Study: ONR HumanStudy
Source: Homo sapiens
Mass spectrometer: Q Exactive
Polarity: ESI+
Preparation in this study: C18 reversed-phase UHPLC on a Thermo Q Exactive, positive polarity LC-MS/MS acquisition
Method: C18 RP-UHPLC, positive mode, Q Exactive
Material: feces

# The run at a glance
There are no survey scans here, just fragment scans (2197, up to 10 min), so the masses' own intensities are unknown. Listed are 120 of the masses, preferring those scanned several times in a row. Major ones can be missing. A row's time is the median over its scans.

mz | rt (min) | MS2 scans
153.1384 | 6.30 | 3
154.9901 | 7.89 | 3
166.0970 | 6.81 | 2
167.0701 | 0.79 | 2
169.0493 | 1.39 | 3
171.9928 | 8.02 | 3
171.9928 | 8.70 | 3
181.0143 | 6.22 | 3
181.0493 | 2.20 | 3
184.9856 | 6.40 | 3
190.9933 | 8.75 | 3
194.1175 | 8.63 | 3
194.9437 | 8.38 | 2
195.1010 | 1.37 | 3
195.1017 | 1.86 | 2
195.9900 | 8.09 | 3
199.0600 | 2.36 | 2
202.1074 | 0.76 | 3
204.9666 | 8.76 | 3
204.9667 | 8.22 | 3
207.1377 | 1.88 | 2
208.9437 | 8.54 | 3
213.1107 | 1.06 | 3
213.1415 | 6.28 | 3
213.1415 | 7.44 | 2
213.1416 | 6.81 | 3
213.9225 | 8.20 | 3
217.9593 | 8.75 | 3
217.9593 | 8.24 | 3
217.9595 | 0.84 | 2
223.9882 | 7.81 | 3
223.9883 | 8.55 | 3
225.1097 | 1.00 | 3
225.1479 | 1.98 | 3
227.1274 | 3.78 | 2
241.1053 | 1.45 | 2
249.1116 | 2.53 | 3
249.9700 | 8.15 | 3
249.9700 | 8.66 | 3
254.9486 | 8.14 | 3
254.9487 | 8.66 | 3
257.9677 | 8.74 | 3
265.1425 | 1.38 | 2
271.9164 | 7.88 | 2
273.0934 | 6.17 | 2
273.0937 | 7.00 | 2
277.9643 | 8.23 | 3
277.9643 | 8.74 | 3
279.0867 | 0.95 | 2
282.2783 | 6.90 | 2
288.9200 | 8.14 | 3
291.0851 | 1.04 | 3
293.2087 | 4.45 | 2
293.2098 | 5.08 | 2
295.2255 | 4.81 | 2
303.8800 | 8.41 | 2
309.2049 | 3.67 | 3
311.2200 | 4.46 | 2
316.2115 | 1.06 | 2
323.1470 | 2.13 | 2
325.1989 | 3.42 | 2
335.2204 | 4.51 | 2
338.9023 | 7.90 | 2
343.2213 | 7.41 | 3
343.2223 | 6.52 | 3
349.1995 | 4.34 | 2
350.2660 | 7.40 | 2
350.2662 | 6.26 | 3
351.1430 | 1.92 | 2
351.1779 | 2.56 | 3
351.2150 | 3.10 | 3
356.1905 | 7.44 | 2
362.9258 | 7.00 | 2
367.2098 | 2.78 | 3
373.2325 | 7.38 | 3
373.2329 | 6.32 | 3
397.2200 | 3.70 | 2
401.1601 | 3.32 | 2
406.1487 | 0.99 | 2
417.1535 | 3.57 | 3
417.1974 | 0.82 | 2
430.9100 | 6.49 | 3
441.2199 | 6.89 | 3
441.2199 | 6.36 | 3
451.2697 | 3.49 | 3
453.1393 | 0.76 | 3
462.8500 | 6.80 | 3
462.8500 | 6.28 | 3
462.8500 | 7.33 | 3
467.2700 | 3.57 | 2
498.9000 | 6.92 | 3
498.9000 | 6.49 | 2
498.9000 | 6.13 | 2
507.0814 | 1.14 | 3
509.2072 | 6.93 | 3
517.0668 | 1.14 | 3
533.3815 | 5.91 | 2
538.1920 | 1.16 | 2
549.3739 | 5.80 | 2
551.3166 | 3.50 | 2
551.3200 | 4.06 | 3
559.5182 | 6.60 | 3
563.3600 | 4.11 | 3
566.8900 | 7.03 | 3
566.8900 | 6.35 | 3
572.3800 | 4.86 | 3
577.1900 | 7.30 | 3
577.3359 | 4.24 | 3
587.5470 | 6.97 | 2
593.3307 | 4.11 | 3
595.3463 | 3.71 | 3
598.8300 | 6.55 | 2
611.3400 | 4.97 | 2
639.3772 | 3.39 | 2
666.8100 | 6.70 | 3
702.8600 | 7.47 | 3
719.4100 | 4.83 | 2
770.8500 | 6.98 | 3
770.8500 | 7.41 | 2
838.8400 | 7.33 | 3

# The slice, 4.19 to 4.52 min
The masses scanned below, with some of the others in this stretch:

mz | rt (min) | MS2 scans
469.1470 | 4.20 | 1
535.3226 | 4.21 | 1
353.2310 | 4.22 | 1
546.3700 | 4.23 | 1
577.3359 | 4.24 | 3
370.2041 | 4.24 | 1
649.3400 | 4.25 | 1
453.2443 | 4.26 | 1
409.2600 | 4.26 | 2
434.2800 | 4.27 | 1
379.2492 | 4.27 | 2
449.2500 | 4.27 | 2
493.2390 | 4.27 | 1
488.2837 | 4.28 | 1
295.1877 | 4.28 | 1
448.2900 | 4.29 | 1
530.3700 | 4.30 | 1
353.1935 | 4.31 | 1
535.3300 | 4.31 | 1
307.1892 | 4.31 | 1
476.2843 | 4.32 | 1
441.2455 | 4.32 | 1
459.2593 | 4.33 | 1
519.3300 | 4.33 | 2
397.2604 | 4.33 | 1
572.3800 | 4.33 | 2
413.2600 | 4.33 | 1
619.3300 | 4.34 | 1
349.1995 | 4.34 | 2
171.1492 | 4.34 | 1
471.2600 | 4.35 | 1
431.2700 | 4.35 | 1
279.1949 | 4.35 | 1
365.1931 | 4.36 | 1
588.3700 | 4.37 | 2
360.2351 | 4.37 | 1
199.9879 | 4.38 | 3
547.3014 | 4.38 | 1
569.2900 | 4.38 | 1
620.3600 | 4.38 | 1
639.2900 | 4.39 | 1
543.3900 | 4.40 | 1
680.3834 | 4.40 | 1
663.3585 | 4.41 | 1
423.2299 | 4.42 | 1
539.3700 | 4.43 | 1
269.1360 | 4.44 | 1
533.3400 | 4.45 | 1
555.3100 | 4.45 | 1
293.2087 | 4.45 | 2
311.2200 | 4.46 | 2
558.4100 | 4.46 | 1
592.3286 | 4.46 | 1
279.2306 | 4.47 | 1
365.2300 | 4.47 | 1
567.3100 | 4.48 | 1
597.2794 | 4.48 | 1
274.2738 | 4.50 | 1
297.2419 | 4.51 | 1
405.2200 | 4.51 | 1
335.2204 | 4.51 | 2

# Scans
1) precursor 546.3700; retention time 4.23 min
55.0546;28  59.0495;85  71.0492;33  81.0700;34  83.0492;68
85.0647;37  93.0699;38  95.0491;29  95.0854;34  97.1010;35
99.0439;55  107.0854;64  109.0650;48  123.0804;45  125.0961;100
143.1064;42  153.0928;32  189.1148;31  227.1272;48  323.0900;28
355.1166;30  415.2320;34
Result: By mass alone: 107.0854 C8H11+, 97.1010 C7H13+, 95.0854 C7H11+, 93.0699 C7H9+, 81.0700 C6H9+, 59.0495 C3H7O+, 55.0546 C4H7+. No formula scored well. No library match.

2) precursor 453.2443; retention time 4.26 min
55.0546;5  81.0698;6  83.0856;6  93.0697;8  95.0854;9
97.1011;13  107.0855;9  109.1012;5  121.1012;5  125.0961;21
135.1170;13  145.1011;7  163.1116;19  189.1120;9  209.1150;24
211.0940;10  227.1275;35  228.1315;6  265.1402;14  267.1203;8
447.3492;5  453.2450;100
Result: The ion is C22H38NaO8+. Another ion of the same compound would help confirm this.
Fragment ions: 55.0546 C4H7+; 81.0698 C6H9+; 83.0856 C6H11+; 93.0697 C7H9+; 95.0854 C7H11+; 97.1011 C7H13+; 107.0855 C8H11+; 109.1012 C8H13+; 121.1012 C9H13+; 135.1170 C10H15+; 145.1011 C11H13+; 163.1116 C11H15O+; 189.1120 C9H17O4+; 209.1150 C10H18NaO3+; 211.0940 C9H16NaO4+; 227.1275 C12H19O4+; 265.1402 C13H22NaO4+; 267.1203 C12H20NaO5+; 453.2450 C22H38NaO8+ precursor

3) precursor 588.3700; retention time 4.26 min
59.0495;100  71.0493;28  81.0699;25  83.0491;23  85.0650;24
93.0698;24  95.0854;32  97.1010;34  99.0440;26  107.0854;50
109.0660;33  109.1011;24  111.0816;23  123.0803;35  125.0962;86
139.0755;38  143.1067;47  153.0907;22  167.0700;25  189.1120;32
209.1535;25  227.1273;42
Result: Likely formula C30H50O10 ([M+NH4]+, ion C30H54NO10+). This scan alone may not settle the call.
Fragment ions: 59.0495 C3H7O+; 71.0493 C4H7O+; 81.0699 C6H9+; 83.0491 C5H7O+; 85.0650 C5H9O+; 93.0698 C7H9+; 95.0854 C7H11+; 97.1010 C7H13+; 99.0440 C5H7O2+; 107.0854 C8H11+; 109.0660 C7H9O+; 109.1011 C8H13+; 111.0816 C7H11O+; 139.0755 C8H11O2+; 143.1067 C8H15O2+; 153.0907 C9H13O2+; 167.0700 C9H11O3+; 189.1120 C9H17O4+; 209.1535 C13H21O2+; 227.1273 C12H19O4+

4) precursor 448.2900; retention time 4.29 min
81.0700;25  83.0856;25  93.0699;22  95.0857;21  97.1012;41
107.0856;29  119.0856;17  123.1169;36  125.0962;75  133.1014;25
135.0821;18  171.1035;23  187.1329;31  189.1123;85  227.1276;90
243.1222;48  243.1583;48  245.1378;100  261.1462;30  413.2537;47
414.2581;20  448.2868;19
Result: The ion is C22H42NO8+.
Fragment ions: 81.0700 C6H9+; 83.0856 C6H11+; 93.0699 C7H9+; 95.0857 C7H11+; 97.1012 C7H13+; 107.0856 C8H11+; 119.0856 C9H11+; 123.1169 C9H15+; 133.1014 C10H13+; 187.1329 C10H19O3+; 189.1123 C9H17O4+; 227.1276 C12H19O4+; 243.1222 C12H19O5+; 243.1583 C13H23O4+; 245.1378 C12H21O5+; 413.2537 C22H37O7+ (loss of H2O + NH3); 448.2868 C22H42NO8+ precursor

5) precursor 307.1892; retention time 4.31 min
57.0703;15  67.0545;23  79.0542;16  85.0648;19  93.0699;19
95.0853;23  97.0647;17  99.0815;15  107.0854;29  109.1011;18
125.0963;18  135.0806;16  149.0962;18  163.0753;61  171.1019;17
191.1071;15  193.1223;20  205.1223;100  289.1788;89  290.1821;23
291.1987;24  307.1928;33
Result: The ion is C18H27O4+.
Fragment ions: 57.0703 C4H9+; 67.0545 C5H7+; 79.0542 C6H7+; 85.0648 C5H9O+; 93.0699 C7H9+; 95.0853 C7H11+; 97.0647 C6H9O+; 99.0815 C6H11O+; 107.0854 C8H11+; 109.1011 C8H13+; 135.0806 C9H11O+; 149.0962 C10H13O+; 163.0753 C10H11O2+; 171.1019 C9H15O3+; 191.1071 C12H15O2+; 193.1223 C12H17O2+; 205.1223 C13H17O2+; 289.1788 C18H25O3+ (loss of H2O); 307.1928 C18H27O4+ precursor

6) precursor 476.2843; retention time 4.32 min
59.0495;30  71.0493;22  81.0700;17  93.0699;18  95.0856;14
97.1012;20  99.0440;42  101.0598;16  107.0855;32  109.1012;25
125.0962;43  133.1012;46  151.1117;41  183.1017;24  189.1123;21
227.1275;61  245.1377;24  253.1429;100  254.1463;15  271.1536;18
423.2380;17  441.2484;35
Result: Likely formula C23H38O9 ([M+NH4]+, ion C23H42NO9+). This scan alone may not settle the call.
Fragment ions: 59.0495 C3H7O+; 71.0493 C4H7O+; 81.0700 C6H9+; 93.0699 C7H9+; 95.0856 C7H11+; 97.1012 C7H13+; 99.0440 C5H7O2+; 101.0598 C5H9O2+; 107.0855 C8H11+; 109.1012 C8H13+; 133.1012 C10H13+; 151.1117 C10H15O+; 183.1017 C10H15O3+; 189.1123 C9H17O4+; 227.1275 C12H19O4+; 245.1377 C12H21O5+; 253.1429 C14H21O4+; 271.1536 C14H23O5+; 423.2380 C23H35O7+ (loss of 2 H2O + NH3); 441.2484 C23H37O8+ (loss of H2O + NH3)

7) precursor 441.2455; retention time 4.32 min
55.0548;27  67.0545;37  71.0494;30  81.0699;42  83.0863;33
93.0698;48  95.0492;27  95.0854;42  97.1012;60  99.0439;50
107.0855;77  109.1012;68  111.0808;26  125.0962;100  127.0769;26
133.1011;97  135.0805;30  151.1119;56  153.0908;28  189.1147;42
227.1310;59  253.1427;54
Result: Comes out with scan 6, and together they fit one molecule, C23H38O9, as [M+NH4]+ there and [M+H-H2O]+ here. From this scan alone: By mass alone: 133.1011 C10H13+, 109.1012 C8H13+, 107.0855 C8H11+, 97.1012 C7H13+, 95.0854 C7H11+, 93.0698 C7H9+, 83.0863 C6H11+, 81.0699 C6H9+, 67.0545 C5H7+, 55.0548 C4H7+. No formula scored well. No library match.

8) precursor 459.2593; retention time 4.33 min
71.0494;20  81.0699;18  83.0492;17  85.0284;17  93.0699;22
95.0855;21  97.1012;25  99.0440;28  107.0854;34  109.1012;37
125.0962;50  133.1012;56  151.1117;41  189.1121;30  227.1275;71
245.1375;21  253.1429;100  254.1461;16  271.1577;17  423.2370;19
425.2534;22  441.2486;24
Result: Appears at about the same time as scan 6, and the two masses fit one molecule, C23H38O9, as [M+NH4]+ there and [M+H]+ here. That would make the ion C23H39O9+.
Fragment ions: 71.0494 C4H7O+; 81.0699 C6H9+; 83.0492 C5H7O+; 85.0284 C4H5O2+; 93.0699 C7H9+; 95.0855 C7H11+; 97.1012 C7H13+; 99.0440 C5H7O2+; 107.0854 C8H11+; 109.1012 C8H13+; 133.1012 C10H13+; 151.1117 C10H15O+; 189.1121 C9H17O4+; 227.1275 C12H19O4+; 245.1375 C12H21O5+; 253.1429 C14H21O4+; 423.2370 C23H35O7+ (loss of 2 H2O); 441.2486 C23H37O8+ (loss of H2O)

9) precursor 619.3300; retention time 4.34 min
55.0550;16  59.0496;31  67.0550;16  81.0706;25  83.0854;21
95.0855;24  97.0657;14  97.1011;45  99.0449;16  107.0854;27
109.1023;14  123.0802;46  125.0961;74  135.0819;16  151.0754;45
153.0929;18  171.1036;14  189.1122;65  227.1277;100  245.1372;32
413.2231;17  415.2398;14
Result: Likely formula C30H50O13 ([M+H]+, ion C30H51O13+). This scan alone may not settle the call.
Fragment ions: 55.0550 C4H7+; 59.0496 C3H7O+; 67.0550 C5H7+; 81.0706 C6H9+; 83.0854 C6H11+; 95.0855 C7H11+; 97.0657 C6H9O+; 97.1011 C7H13+; 99.0449 C5H7O2+; 107.0854 C8H11+; 109.1023 C8H13+; 151.0754 C9H11O2+; 189.1122 C9H17O4+; 227.1277 C12H19O4+; 245.1372 C12H21O5+

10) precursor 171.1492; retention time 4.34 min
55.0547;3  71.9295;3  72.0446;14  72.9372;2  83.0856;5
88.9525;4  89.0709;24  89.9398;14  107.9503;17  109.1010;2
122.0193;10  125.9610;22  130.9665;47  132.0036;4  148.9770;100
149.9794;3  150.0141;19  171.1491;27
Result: Best ion formula, uncertain: C9H19N2O+. Much of the strong signal is not assigned to this ion.

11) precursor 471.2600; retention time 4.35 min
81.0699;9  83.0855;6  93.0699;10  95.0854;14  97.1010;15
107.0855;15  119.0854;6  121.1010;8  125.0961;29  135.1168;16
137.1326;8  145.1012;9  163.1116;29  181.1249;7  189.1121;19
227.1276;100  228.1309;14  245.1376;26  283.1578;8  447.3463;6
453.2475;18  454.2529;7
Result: Likely formula C24H38O9 ([M+H]+, ion C24H39O9+).
Fragment ions: 81.0699 C6H9+; 83.0855 C6H11+; 93.0699 C7H9+; 95.0854 C7H11+; 97.1010 C7H13+; 107.0855 C8H11+; 119.0854 C9H11+; 121.1010 C9H13+; 135.1168 C10H15+; 137.1326 C10H17+; 145.1012 C11H13+; 163.1116 C11H15O+; 189.1121 C9H17O4+; 227.1276 C12H19O4+; 245.1376 C12H21O5+; 453.2475 C24H37O8+ (loss of H2O)

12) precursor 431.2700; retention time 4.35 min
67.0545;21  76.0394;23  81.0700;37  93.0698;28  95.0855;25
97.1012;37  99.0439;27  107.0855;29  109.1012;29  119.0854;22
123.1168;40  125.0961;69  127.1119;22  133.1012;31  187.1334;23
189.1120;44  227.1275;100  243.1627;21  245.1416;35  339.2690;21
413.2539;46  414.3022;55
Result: By mass alone: 133.1012 C10H13+, 123.1168 C9H15+, 119.0854 C9H11+, 109.1012 C8H13+, 107.0855 C8H11+, 97.1012 C7H13+, 95.0855 C7H11+, 93.0698 C7H9+, 81.0700 C6H9+, 76.0394 C2H6NO2+, 67.0545 C5H7+. No formula scored well. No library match.

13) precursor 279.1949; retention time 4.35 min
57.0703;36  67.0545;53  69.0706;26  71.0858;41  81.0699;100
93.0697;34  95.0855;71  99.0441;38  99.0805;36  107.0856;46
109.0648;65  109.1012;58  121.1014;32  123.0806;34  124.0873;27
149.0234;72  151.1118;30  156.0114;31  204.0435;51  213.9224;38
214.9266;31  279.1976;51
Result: Best ion formula, uncertain: C17H27O3+.
Fragment ions: 57.0703 C4H9+; 67.0545 C5H7+; 69.0706 C5H9+; 71.0858 C5H11+; 81.0699 C6H9+; 93.0697 C7H9+; 95.0855 C7H11+; 99.0441 C5H7O2+; 99.0805 C6H11O+; 107.0856 C8H11+; 109.0648 C7H9O+; 109.1012 C8H13+; 121.1014 C9H13+; 151.1118 C10H15O+; 279.1976 C17H27O3+ precursor

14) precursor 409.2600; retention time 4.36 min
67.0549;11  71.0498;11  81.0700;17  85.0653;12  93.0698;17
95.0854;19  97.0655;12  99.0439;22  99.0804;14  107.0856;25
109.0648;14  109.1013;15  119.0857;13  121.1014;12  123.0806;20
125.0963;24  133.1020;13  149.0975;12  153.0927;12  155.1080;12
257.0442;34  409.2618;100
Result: By mass alone: 133.1020 C10H13+, 121.1014 C9H13+, 119.0857 C9H11+, 109.1013 C8H13+, 107.0856 C8H11+, 97.0655 C6H9O+, 95.0854 C7H11+, 93.0698 C7H9+, 81.0700 C6H9+, 71.0498 C4H7O+, 67.0549 C5H7+. No formula scored well. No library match.

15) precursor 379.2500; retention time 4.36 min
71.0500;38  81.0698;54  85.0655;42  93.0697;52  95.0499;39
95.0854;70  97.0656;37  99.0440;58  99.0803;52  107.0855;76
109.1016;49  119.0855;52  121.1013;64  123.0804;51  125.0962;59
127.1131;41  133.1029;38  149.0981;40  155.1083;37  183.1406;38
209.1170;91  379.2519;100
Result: By mass alone: 121.1013 C9H13+, 119.0855 C9H11+, 109.1016 C8H13+, 107.0855 C8H11+, 97.0656 C6H9O+, 95.0854 C7H11+, 95.0499 C6H7O+, 93.0697 C7H9+, 85.0655 C5H9O+, 81.0698 C6H9+, 71.0500 C4H7O+. No formula scored well. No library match.

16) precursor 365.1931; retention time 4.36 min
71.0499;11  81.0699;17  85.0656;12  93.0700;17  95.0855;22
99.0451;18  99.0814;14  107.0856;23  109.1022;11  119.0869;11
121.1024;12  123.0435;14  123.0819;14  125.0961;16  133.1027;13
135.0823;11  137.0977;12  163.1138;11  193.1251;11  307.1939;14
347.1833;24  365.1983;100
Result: Precursor loses H2O to 347.1833. By mass alone: 121.1024 C9H13+, 109.1022 C8H13+, 107.0856 C8H11+, 99.0814 C6H11O+, 99.0451 C5H7O2+, 95.0855 C7H11+, 93.0700 C7H9+, 85.0656 C5H9O+, 81.0699 C6H9+, 71.0499 C4H7O+. No formula scored well. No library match.

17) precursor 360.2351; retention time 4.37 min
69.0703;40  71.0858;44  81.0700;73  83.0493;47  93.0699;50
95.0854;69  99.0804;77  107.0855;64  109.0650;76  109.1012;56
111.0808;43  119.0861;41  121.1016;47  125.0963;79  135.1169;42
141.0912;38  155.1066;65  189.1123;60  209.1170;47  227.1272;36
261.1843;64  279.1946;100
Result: Likely formula C18H30O6 ([M+NH4]+, ion C18H34NO6+). This scan alone may not settle the call.
Fragment ions: 69.0703 C5H9+; 71.0858 C5H11+; 81.0700 C6H9+; 83.0493 C5H7O+; 93.0699 C7H9+; 95.0854 C7H11+; 99.0804 C6H11O+; 107.0855 C8H11+; 109.0650 C7H9O+; 109.1012 C8H13+; 111.0808 C7H11O+; 119.0861 C9H11+; 121.1016 C9H13+; 135.1169 C10H15+; 141.0912 C8H13O2+; 155.1066 C9H15O2+; 189.1123 C9H17O4+; 227.1272 C12H19O4+; 261.1843 C17H25O2+; 279.1946 C17H27O3+

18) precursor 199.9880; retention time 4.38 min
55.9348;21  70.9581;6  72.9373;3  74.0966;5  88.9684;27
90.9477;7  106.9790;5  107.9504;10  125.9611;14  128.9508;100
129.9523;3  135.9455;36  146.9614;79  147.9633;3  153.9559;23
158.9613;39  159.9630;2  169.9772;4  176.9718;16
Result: Reads as inorganic or metal-containing ion.

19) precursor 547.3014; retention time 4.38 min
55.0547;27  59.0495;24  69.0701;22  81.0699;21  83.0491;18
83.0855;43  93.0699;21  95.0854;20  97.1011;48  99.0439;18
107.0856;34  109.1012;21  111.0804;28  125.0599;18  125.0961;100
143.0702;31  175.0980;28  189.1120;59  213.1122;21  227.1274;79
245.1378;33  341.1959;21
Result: By mass alone: 109.1012 C8H13+, 107.0856 C8H11+, 97.1011 C7H13+, 95.0854 C7H11+, 93.0699 C7H9+, 83.0855 C6H11+, 81.0699 C6H9+, 69.0701 C5H9+, 59.0495 C3H7O+, 55.0547 C4H7+. Tentative formulas, best first: C29H43N2O8+, score 0.08. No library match.

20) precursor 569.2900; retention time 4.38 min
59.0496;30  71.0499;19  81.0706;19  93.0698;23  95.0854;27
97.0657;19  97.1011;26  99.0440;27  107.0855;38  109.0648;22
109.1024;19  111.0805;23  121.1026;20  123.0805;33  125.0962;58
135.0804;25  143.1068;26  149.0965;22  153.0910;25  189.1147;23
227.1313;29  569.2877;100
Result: By mass alone: 109.1024 C8H13+, 107.0855 C8H11+, 97.1011 C7H13+, 97.0657 C6H9O+, 95.0854 C7H11+, 93.0698 C7H9+, 81.0706 C6H9+, 71.0499 C4H7O+, 59.0496 C3H7O+. No formula scored well. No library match.

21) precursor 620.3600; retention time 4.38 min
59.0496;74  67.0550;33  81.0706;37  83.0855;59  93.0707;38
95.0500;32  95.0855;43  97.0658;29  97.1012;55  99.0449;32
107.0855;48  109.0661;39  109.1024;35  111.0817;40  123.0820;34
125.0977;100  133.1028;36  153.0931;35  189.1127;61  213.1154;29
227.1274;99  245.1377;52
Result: Best ion formula, uncertain: C30H54NO12+.
Fragment ions: 59.0496 C3H7O+; 67.0550 C5H7+; 81.0706 C6H9+; 83.0855 C6H11+; 93.0707 C7H9+; 95.0500 C6H7O+; 95.0855 C7H11+; 97.0658 C6H9O+; 97.1012 C7H13+; 99.0449 C5H7O2+; 107.0855 C8H11+; 109.0661 C7H9O+; 109.1024 C8H13+; 189.1127 C9H17O4+; 227.1274 C12H19O4+; 245.1377 C12H21O5+

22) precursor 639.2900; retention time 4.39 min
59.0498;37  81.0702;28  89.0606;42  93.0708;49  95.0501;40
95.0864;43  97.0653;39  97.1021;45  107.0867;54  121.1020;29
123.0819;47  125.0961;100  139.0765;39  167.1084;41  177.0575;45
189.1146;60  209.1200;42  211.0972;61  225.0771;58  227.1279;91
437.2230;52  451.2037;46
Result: By mass alone: 139.0765 C8H11O2+, 121.1020 C9H13+, 107.0867 C8H11+, 97.1021 C7H13+, 95.0864 C7H11+, 95.0501 C6H7O+, 93.0708 C7H9+, 89.0606 C4H9O2+, 81.0702 C6H9+, 59.0498 C3H7O+. Commonly read as 89.0606 (polyethylene glycol unit), though other structures fit. No formula scored well. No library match.

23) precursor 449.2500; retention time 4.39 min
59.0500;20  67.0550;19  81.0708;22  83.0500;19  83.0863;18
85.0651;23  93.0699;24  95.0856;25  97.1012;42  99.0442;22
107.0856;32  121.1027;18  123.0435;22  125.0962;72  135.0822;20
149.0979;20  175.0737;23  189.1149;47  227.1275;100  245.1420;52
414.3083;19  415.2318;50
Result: By mass alone: 107.0856 C8H11+, 97.1012 C7H13+, 95.0856 C7H11+, 93.0699 C7H9+, 83.0863 C6H11+, 83.0500 C5H7O+, 81.0708 C6H9+, 67.0550 C5H7+, 59.0500 C3H7O+. No formula scored well. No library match.

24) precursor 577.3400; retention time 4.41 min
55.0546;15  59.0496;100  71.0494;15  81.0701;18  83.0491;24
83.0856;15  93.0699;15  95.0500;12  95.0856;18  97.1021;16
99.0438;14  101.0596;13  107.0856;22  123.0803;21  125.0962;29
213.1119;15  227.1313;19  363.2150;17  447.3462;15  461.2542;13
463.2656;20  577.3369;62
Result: By mass alone: 107.0856 C8H11+, 97.1021 C7H13+, 95.0856 C7H11+, 95.0500 C6H7O+, 93.0699 C7H9+, 83.0856 C6H11+, 81.0701 C6H9+, 59.0496 C3H7O+, 55.0546 C4H7+. Tentative formulas, best first: C32H49O9+, score 0.09. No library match.

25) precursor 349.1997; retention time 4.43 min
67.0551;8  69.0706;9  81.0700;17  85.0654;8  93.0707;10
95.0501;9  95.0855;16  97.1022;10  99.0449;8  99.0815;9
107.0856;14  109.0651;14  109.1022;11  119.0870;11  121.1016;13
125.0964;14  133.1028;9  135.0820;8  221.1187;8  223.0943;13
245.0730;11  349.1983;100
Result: Best ion formula, uncertain: C18H30NaO5+.
Fragment ions: 67.0551 C5H7+; 69.0706 C5H9+; 81.0700 C6H9+; 85.0654 C5H9O+; 93.0707 C7H9+; 95.0501 C6H7O+; 95.0855 C7H11+; 97.1022 C7H13+; 99.0449 C5H7O2+; 99.0815 C6H11O+; 107.0856 C8H11+; 109.0651 C7H9O+; 109.1022 C8H13+; 121.1016 C9H13+; 221.1187 C13H17O3+; 223.0943 C10H16NaO4+; 349.1983 C18H30NaO5+ precursor

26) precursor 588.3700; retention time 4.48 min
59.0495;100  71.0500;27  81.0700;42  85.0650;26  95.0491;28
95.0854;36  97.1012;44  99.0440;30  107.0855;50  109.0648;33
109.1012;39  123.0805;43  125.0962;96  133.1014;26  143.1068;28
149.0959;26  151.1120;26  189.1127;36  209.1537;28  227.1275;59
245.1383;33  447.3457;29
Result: Best ion formula, uncertain: C30H54NO10+. This scan alone may not settle the call.
Fragment ions: 59.0495 C3H7O+; 71.0500 C4H7O+; 81.0700 C6H9+; 85.0650 C5H9O+; 95.0491 C6H7O+; 95.0854 C7H11+; 97.1012 C7H13+; 99.0440 C5H7O2+; 107.0855 C8H11+; 109.0648 C7H9O+; 109.1012 C8H13+; 133.1014 C10H13+; 143.1068 C8H15O2+; 149.0959 C10H13O+; 151.1120 C10H15O+; 189.1127 C9H17O4+; 209.1537 C13H21O2+; 227.1275 C12H19O4+; 245.1383 C12H21O5+; 447.3457 C28H47O4+

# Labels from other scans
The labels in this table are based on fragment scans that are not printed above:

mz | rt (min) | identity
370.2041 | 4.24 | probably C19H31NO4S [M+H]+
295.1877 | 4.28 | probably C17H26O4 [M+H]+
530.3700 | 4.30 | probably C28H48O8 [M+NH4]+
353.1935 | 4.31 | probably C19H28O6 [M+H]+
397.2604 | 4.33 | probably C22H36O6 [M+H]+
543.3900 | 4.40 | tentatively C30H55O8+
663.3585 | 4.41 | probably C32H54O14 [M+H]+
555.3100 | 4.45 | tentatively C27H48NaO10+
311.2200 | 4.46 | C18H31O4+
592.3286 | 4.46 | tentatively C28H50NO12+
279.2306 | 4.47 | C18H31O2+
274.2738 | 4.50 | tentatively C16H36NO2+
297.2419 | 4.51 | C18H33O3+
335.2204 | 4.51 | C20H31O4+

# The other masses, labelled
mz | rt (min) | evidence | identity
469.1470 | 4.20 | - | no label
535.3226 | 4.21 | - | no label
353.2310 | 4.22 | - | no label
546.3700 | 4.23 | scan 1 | no label
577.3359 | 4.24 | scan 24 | no label
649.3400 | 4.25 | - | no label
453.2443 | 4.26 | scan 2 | probably C22H38NaO8+
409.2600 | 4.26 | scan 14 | no label
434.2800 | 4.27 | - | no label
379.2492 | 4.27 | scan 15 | no label
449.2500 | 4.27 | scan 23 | no label
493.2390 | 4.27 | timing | probably [M+Na]+ of the molecule that gives 471.2600 (C24H38O9)
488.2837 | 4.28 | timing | probably [M+NH4]+ of the molecule that gives 471.2600 (C24H38O9)
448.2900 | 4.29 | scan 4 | C22H42NO8+
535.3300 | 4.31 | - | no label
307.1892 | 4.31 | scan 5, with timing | probably [M+H-2H2O]+ of the molecule that gives 360.2351 (C18H30O6)
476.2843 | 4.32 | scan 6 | probably C23H38O9 [M+NH4]+
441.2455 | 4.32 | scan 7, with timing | probably [M+H-H2O]+ of the molecule that gives 476.2843 (C23H38O9)
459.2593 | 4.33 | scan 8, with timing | probably [M+H]+ of the molecule that gives 476.2843 (C23H38O9)
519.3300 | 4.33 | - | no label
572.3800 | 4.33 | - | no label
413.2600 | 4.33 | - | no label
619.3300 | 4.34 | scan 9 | probably C30H50O13 [M+H]+
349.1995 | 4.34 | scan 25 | tentatively C18H30NaO5+
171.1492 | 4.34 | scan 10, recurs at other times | tentatively C9H19N2O+ (the spectrum may be mixed) (perhaps background, or a peak's tail)
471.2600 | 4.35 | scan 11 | probably C24H38O9 [M+H]+
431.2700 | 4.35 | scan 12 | no label
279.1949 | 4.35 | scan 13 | tentatively C17H27O3+
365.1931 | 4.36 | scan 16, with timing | probably [M+Na]+ of the molecule that gives 360.2351 (C18H30O6)
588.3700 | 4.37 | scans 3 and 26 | probably C30H50O10 [M+NH4]+
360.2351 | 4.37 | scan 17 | probably C18H30O6 [M+NH4]+
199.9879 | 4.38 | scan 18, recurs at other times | probably an inorganic or metal-containing ion (perhaps background, or a peak's tail)
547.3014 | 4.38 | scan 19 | no label
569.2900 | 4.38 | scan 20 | no label
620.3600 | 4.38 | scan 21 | tentatively C30H54NO12+
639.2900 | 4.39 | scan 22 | no label
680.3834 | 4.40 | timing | probably [M+NH4]+ of the molecule that gives 663.3585 (C32H54O14)
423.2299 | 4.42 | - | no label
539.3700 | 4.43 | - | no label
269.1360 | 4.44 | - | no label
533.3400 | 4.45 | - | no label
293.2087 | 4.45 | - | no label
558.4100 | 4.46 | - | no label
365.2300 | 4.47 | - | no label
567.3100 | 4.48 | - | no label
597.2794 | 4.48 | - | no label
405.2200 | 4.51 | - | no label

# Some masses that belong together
- At 4.32 min, 3 masses probably come from one molecule, C23H38O9: 476.2843 [M+NH4]+, 459.2593 [M+H]+ and 441.2455 [M+H-H2O]+.
- At 4.35 min, 3 masses probably come from one molecule, C24H38O9: 471.2600 [M+H]+, 493.2390 [M+Na]+ and 488.2837 [M+NH4]+.
- At 4.37 min, 3 masses probably come from one molecule, C18H30O6: 360.2351 [M+NH4]+, 365.1931 [M+Na]+ and 307.1892 [M+H-2H2O]+.
- At 4.41 min, 2 masses probably come from one molecule, C32H54O14: 663.3585 [M+H]+ and 680.3834 [M+NH4]+.